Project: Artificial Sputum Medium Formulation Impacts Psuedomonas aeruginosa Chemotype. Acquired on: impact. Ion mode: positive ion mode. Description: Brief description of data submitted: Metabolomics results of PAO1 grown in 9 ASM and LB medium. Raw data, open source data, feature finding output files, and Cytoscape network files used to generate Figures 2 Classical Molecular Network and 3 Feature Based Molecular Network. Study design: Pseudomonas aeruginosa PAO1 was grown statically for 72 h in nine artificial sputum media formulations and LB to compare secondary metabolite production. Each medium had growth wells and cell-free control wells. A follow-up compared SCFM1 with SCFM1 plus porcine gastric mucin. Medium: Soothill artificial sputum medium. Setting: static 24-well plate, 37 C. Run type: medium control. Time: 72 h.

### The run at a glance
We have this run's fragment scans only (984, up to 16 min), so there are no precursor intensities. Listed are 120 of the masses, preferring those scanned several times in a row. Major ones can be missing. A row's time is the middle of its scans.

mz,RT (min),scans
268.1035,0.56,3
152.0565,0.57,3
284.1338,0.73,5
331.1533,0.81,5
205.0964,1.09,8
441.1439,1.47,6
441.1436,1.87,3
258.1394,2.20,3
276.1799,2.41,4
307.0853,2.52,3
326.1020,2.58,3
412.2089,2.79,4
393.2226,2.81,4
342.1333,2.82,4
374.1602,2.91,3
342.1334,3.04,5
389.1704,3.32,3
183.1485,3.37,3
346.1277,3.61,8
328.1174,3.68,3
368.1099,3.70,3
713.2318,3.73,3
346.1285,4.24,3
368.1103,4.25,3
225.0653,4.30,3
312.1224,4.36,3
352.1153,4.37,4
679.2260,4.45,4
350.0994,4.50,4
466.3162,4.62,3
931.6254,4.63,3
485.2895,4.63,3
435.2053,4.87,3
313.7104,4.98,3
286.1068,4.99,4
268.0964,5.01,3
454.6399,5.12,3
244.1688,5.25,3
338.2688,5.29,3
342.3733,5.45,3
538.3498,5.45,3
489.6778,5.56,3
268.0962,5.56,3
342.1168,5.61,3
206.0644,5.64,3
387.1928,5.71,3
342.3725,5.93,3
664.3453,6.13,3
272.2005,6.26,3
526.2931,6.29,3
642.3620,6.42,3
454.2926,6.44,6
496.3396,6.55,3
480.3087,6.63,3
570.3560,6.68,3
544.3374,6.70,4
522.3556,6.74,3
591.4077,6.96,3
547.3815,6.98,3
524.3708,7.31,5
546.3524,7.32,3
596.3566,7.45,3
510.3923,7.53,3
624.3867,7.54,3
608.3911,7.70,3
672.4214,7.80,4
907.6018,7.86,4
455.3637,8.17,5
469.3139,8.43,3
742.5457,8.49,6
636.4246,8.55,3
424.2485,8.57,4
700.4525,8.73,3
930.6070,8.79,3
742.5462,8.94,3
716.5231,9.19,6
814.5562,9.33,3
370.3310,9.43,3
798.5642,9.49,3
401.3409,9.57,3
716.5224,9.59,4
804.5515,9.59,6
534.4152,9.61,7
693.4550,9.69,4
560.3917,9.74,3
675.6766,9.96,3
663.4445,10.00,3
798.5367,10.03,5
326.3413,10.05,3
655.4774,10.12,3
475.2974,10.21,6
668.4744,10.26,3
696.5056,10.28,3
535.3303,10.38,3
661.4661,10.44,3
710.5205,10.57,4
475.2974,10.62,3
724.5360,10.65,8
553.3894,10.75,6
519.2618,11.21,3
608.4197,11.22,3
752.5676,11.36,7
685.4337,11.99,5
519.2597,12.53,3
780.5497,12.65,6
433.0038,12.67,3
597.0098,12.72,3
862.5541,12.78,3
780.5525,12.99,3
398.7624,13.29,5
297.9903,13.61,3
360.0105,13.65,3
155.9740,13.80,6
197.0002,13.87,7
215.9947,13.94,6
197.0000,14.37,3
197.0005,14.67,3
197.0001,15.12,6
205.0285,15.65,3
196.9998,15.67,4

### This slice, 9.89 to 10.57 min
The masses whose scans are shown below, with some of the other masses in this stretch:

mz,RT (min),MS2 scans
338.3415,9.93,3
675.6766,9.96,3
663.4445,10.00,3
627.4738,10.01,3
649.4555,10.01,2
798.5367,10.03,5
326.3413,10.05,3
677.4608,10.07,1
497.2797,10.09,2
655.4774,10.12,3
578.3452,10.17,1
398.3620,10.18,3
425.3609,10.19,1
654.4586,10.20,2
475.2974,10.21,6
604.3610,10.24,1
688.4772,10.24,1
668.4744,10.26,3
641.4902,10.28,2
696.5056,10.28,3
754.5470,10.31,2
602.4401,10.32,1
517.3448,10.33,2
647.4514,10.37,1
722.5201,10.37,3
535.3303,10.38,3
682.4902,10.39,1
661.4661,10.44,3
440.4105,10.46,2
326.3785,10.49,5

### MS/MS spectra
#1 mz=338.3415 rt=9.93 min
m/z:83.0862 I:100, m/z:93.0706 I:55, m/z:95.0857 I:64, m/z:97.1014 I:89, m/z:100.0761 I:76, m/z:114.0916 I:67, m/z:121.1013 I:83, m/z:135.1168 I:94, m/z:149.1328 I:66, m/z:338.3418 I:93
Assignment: The ion is C22H44NO+. Likely class: Fatty Acyls.
Annotated peaks:
  m/z 83.0862 C6H11+
  m/z 93.0706 C7H9+
  m/z 95.0857 C7H11+
  m/z 97.1014 C7H13+
  m/z 100.0761 C5H10NO+
  m/z 114.0916 C6H12NO+
  m/z 121.1013 C9H13+
  m/z 135.1168 C10H15+
  m/z 149.1328 C11H17+
  m/z 338.3418 C22H44NO+ precursor

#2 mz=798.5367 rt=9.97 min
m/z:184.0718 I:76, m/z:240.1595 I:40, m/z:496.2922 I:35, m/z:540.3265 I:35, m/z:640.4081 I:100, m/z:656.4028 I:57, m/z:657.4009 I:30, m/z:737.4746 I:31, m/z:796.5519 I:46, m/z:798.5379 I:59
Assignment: No confident match or formula.

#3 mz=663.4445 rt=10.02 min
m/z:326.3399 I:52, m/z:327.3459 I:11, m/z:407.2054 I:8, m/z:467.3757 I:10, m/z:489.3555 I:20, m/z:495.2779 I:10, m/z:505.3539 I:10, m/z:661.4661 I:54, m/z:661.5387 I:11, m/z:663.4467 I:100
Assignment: No confident match or formula.

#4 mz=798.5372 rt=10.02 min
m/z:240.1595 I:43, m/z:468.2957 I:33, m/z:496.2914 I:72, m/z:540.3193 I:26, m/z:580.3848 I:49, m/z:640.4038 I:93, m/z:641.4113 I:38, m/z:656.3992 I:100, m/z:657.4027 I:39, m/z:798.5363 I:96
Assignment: No confident match or formula.

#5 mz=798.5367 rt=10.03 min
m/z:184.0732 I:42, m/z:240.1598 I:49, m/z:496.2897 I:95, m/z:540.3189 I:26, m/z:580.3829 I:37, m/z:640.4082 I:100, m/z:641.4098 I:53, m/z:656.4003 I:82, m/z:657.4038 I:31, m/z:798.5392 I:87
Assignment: No annotation.

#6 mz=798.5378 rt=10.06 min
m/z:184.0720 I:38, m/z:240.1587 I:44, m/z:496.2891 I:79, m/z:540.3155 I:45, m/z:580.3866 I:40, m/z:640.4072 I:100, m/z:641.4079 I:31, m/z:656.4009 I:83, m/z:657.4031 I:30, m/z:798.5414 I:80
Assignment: No annotation.

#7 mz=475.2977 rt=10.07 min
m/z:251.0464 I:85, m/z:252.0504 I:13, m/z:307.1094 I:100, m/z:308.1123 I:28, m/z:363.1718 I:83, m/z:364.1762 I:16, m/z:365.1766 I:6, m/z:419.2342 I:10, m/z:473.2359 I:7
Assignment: Ion C28H44O4P+, likely [M+H]+ of C28H43O4P; structure open. Likely class: Organic phosphoric acids and derivatives.
Annotated peaks:
  m/z 251.0464 C12H12O4P+
  m/z 307.1094 C16H20O4P+ (C12H24 lost)
  m/z 363.1718 C20H28O4P+ (C8H16 lost)
  m/z 419.2342 C24H36O4P+ (C4H8 lost)

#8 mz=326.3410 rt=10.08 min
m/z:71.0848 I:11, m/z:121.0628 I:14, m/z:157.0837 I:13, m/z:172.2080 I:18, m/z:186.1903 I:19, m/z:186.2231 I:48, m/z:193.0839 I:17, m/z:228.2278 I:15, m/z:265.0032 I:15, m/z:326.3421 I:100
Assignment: Best ion formula, uncertain: C21H44NO+. This scan alone may not settle the call.

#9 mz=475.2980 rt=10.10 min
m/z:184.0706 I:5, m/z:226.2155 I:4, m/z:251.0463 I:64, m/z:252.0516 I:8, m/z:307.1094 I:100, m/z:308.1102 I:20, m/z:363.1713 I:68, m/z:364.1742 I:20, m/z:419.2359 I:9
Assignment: Ion C28H44O4P+, likely [M+H]+ of C28H43O4P; structure open. Likely class: Organic phosphoric acids and derivatives.
Annotated peaks:
  m/z 251.0463 C12H12O4P+
  m/z 307.1094 C16H20O4P+ (C12H24 lost)
  m/z 363.1713 C20H28O4P+ (C8H16 lost)
  m/z 419.2359 C24H36O4P+ (C4H8 lost)

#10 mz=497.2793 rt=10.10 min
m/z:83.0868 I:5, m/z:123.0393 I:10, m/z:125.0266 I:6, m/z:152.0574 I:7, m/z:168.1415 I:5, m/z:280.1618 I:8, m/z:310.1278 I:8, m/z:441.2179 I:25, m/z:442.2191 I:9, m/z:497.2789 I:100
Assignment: [M+H]+ of C24H40N4O5S; best candidate, uncertain: Cc1c(C)c(S(=O)(=O)NC(N)=NCCCC(N)C(=O)OC(C)(C)C)c(C)c2c1OC(C)(C)CC2. This scan alone may not settle the call.
Ranked candidates for C24H40N4O5S [M+H]+:
  Cc1c(C)c(S(=O)(=O)NC(N)=NCCCC(N)C(=O)OC(C)(C)C)c(C)c2c1OC(C)(C)CC2, p=0.63
  something else, p=0.37
Annotated peaks:
  m/z 123.0393 C2H7N2O4+
  m/z 125.0266 C3H9O3S+
  m/z 152.0574 C7H8N2O2+•
  m/z 280.1618 C15H24N2OS+•
  m/z 310.1278 C13H18N4O5+•
  m/z 441.2179 C20H33N4O5S+ (C4H8 lost)
  m/z 497.2789 C24H41N4O5S+ precursor

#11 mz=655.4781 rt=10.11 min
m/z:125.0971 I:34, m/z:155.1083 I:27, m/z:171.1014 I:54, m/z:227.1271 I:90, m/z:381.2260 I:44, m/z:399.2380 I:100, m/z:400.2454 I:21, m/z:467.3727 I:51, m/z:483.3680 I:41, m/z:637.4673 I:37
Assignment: Best ion formula, uncertain: C37H67O9+.
Annotated peaks:
  m/z 125.0971 C8H13O+
  m/z 171.1014 C9H15O3+
  m/z 227.1271 C12H19O4+
  m/z 381.2260 C21H33O6+
  m/z 399.2380 C21H35O7+
  m/z 400.2454 C21H36O7+•
  m/z 467.3727 C28H51O5+ (C9H16O4 lost)
  m/z 483.3680 C28H51O6+ (C9H16O3 lost)
  m/z 637.4673 C37H65O8+ (H2O lost)

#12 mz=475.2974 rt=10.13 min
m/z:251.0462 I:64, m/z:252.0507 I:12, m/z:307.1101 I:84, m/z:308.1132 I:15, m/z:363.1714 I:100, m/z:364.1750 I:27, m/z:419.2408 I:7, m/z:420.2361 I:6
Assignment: Ion C28H44O4P+, likely [M+H]+ of C28H43O4P; structure open. Likely class: Organic phosphoric acids and derivatives.
Annotated peaks:
  m/z 251.0462 C12H12O4P+
  m/z 307.1101 C16H20O4P+ (C12H24 lost)
  m/z 363.1714 C20H28O4P+ (C8H16 lost)

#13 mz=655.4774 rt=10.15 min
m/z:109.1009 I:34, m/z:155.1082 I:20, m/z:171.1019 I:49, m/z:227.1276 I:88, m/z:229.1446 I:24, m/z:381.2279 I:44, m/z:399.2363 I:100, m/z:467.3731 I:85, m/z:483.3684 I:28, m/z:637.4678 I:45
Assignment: Best ion formula, uncertain: C37H67O9+.
Annotated peaks:
  m/z 109.1009 C8H13+
  m/z 171.1019 C9H15O3+
  m/z 227.1276 C12H19O4+
  m/z 229.1446 C12H21O4+
  m/z 381.2279 C21H33O6+
  m/z 399.2363 C21H35O7+
  m/z 467.3731 C28H51O5+ (C9H16O4 lost)
  m/z 483.3684 C28H51O6+ (C9H16O3 lost)
  m/z 637.4678 C37H65O8+ (H2O lost)

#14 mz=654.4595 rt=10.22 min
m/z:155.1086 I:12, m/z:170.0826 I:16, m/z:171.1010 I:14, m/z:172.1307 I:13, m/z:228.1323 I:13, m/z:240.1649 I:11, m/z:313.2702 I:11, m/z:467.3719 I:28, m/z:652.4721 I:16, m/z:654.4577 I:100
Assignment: No confident match or formula.

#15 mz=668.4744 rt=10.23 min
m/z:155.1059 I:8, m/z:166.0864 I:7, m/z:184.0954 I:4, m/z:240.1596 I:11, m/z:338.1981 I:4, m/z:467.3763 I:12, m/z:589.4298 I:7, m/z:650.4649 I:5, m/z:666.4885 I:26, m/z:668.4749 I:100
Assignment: Mass differences fit H2O to 650.4649.

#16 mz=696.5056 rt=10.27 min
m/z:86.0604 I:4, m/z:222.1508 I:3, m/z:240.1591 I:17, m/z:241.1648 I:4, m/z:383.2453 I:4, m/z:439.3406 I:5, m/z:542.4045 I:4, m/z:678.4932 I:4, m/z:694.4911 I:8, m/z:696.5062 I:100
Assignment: Best ion formula, uncertain: C39H70NO9+. This scan alone may not settle the call.
Annotated peaks:
  m/z 86.0604 C4H8NO+
  m/z 240.1591 C13H22NO3+
  m/z 439.3406 C26H47O5+
  m/z 542.4045 C30H56NO7+ (C9H14O2 lost)
  m/z 678.4932 C39H68NO8+ (H2O lost)
  m/z 696.5062 C39H70NO9+ precursor

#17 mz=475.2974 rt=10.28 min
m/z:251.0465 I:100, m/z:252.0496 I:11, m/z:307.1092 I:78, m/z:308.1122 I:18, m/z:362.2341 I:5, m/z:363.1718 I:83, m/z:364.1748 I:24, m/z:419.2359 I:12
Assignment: Ion C28H44O4P+, likely [M+H]+ of C28H43O4P; structure open. Likely class: Organic phosphoric acids and derivatives.
Annotated peaks:
  m/z 251.0465 C12H12O4P+
  m/z 307.1092 C16H20O4P+ (C12H24 lost)
  m/z 363.1718 C20H28O4P+ (C8H16 lost)
  m/z 419.2359 C24H36O4P+ (C4H8 lost)

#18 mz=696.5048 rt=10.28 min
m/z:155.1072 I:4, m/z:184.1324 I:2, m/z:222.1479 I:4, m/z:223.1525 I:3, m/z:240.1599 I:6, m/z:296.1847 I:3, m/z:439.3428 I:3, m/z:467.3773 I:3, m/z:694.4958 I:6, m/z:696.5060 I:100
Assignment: Best ion formula, uncertain: C39H70NO9+. This scan alone may not settle the call.

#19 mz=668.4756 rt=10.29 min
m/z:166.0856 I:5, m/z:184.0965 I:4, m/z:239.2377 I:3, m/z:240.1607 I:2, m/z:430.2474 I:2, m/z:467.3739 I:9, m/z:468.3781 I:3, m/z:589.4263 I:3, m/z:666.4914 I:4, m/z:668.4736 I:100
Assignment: Not annotated.

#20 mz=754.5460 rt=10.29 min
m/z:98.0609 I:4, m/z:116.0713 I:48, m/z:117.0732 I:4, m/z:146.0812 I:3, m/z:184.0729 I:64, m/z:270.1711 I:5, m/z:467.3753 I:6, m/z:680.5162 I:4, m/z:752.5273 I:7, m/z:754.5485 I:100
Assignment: Fragments with one fitting formula: 116.0713 C5H10NO2+, 98.0609 C5H8NO+.

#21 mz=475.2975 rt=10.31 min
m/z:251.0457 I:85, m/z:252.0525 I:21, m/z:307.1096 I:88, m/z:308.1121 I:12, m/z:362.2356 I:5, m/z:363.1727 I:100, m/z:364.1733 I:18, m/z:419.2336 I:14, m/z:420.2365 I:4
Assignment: Ion C28H44O4P+, likely [M+H]+ of C28H43O4P; structure open. Likely class: Organic phosphoric acids and derivatives.
Annotated peaks:
  m/z 251.0457 C12H12O4P+
  m/z 307.1096 C16H20O4P+ (C12H24 lost)
  m/z 363.1727 C20H28O4P+ (C8H16 lost)
  m/z 419.2336 C24H36O4P+ (C4H8 lost)

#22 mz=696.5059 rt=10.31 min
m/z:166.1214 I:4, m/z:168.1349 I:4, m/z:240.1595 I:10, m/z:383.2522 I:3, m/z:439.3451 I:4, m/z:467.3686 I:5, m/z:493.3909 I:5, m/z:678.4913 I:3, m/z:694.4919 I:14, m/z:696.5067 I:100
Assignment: Best ion formula, uncertain: C39H70NO9+. This scan alone may not settle the call.

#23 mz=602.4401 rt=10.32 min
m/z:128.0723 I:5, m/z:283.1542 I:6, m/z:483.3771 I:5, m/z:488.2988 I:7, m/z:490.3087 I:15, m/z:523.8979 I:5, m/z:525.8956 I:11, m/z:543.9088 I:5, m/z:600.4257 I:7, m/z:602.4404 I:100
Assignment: Best ion formula, uncertain: C34H61NNaO6+. This scan alone may not settle the call.

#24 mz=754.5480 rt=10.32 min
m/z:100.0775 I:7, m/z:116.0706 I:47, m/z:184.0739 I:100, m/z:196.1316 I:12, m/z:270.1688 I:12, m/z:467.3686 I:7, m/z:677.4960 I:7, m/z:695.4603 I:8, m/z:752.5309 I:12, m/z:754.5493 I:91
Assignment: A weak lead: SM 36:6;O3, C41H73N2O7P, [M+NH4]+.
Annotated peaks:
  m/z 116.0706 C5H10NO2+
  m/z 270.1688 C14H24NO4+
  m/z 754.5493 C41H77N3O7P+ precursor

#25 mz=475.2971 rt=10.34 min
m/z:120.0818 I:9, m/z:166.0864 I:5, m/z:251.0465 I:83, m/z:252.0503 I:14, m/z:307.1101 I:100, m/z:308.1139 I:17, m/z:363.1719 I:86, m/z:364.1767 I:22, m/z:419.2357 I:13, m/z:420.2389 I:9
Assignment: Ion C28H44O4P+, likely [M+H]+ of C28H43O4P; structure open. Likely class: Organic phosphoric acids and derivatives.
Annotated peaks:
  m/z 251.0465 C12H12O4P+
  m/z 307.1101 C16H20O4P+ (C12H24 lost)
  m/z 363.1719 C20H28O4P+ (C8H16 lost)
  m/z 419.2357 C24H36O4P+ (C4H8 lost)

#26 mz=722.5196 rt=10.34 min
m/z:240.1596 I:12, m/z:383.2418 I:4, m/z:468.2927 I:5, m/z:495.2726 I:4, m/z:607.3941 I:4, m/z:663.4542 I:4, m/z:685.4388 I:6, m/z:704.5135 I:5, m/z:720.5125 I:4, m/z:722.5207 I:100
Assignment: Best ion formula, uncertain: C41H72NO9+.

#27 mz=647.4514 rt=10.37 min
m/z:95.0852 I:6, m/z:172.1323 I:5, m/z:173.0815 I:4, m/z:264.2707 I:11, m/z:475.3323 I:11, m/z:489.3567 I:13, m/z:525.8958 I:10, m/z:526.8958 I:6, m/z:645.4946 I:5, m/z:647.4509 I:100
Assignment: Fragments with one fitting formula: 95.0852 C7H11+.

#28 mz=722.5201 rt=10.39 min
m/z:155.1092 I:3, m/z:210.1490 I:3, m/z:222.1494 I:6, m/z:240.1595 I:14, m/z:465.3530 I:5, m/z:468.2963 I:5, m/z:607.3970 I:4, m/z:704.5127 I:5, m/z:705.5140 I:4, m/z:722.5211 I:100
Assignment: Mass differences fit H2O to 704.5127.

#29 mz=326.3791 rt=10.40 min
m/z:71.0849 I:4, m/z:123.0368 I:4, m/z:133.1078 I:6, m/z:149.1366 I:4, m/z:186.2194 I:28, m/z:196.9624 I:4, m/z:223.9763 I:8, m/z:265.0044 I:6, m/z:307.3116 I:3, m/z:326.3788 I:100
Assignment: The ion is C22H48N+. This scan alone may not settle the call.

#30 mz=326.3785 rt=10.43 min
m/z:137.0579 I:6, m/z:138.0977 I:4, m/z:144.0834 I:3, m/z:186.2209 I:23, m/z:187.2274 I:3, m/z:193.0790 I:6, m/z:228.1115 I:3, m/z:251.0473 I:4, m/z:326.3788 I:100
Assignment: Tentatively Didecyl-dimethylammonium, CCCCCCCCCC[N+](C)(C)CCCCCCCCCC or a related isomer (C22H48N, [M]+).

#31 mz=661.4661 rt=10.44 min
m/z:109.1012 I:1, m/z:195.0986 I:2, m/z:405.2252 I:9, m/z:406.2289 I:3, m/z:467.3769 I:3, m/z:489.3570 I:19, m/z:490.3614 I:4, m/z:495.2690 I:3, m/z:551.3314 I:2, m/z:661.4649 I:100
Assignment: Best ion formula, uncertain: C37H66NaO8+.
Annotated peaks:
  m/z 109.1012 C8H13+
  m/z 195.0986 C9H16NaO3+
  m/z 405.2252 C21H34NaO6+
  m/z 661.4649 C37H66NaO8+ precursor

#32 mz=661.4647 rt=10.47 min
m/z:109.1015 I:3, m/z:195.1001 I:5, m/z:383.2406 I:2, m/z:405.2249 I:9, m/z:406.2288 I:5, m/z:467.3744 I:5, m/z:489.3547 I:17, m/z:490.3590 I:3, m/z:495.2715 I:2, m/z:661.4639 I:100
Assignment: Best ion formula, uncertain: C37H66NaO8+.
Annotated peaks:
  m/z 109.1015 C8H13+
  m/z 195.1001 C9H16NaO3+
  m/z 405.2249 C21H34NaO6+
  m/z 467.3744 C28H51O5+ (C9H15NaO3 lost)

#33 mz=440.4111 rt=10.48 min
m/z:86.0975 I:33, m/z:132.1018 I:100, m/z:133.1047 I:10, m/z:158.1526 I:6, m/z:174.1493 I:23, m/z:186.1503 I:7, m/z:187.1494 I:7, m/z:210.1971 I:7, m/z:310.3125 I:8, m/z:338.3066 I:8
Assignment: Ion C27H54NO3+, likely [M+H]+ of C27H53NO3; structure open. This scan alone may not settle the call.
Annotated peaks:
  m/z 132.1018 C6H14NO2+
  m/z 174.1493 C9H20NO2+
  m/z 338.3066 C21H40NO2+ (C6H14O lost)

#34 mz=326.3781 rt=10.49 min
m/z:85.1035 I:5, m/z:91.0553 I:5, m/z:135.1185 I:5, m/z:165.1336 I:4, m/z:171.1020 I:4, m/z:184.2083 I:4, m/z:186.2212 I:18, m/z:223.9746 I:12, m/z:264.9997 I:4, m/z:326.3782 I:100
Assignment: Tentatively Didecyl-dimethylammonium, CCCCCCCCCC[N+](C)(C)CCCCCCCCCC or a related isomer (C22H48N, [M]+).

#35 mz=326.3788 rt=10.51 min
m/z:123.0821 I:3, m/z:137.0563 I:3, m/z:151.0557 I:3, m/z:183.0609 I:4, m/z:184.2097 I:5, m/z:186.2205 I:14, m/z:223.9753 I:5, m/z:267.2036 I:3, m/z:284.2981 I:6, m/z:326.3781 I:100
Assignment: Best ion formula, uncertain: C22H48N+.

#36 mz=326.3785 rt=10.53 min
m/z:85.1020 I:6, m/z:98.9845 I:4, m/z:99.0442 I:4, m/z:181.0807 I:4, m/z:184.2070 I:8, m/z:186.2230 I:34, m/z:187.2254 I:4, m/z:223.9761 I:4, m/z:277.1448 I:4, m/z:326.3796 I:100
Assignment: Tentatively Didecyl-dimethylammonium, CCCCCCCCCC[N+](C)(C)CCCCCCCCCC or a related isomer (C22H48N, [M]+).

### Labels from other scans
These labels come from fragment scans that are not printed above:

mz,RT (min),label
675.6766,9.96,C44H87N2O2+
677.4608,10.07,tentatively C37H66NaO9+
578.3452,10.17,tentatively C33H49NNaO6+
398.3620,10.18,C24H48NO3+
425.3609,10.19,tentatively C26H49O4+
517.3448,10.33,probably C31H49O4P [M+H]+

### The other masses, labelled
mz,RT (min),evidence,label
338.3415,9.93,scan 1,C22H44NO+
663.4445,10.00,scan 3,no label
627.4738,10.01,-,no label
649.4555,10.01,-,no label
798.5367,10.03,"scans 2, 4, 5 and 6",no label
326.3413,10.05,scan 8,tentatively C21H44NO+
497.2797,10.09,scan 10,"tentatively Cc1c(C)c(S(=O)(=O)NC(N)=NCCCC(N)C(=O)OC(C)(C)C)c(C)c2c1OC(C)(C)CC2, C24H40N4O5S [M+H]+"
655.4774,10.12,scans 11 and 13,tentatively C37H67O9+
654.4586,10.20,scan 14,no label
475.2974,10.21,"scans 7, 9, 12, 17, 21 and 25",probably C28H43O4P [M+H]+
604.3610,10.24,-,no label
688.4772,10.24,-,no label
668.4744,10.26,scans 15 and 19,no label
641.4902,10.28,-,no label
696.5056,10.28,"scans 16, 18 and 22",tentatively C39H70NO9+
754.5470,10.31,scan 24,"tentatively SM 36:6;O3, C41H73N2O7P [M+NH4]+"
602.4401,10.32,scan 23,tentatively C34H61NNaO6+
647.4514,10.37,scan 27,no label
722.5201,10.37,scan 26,tentatively C41H72NO9+
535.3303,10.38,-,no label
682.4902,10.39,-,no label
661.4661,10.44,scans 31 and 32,tentatively C37H66NaO8+
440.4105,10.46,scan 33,probably C27H53NO3 [M+H]+
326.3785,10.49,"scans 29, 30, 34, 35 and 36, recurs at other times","tentatively Didecyl-dimethylammonium or an isomer, C22H48N [M]+, usually a lab contaminant (perhaps background, or a peak's tail)"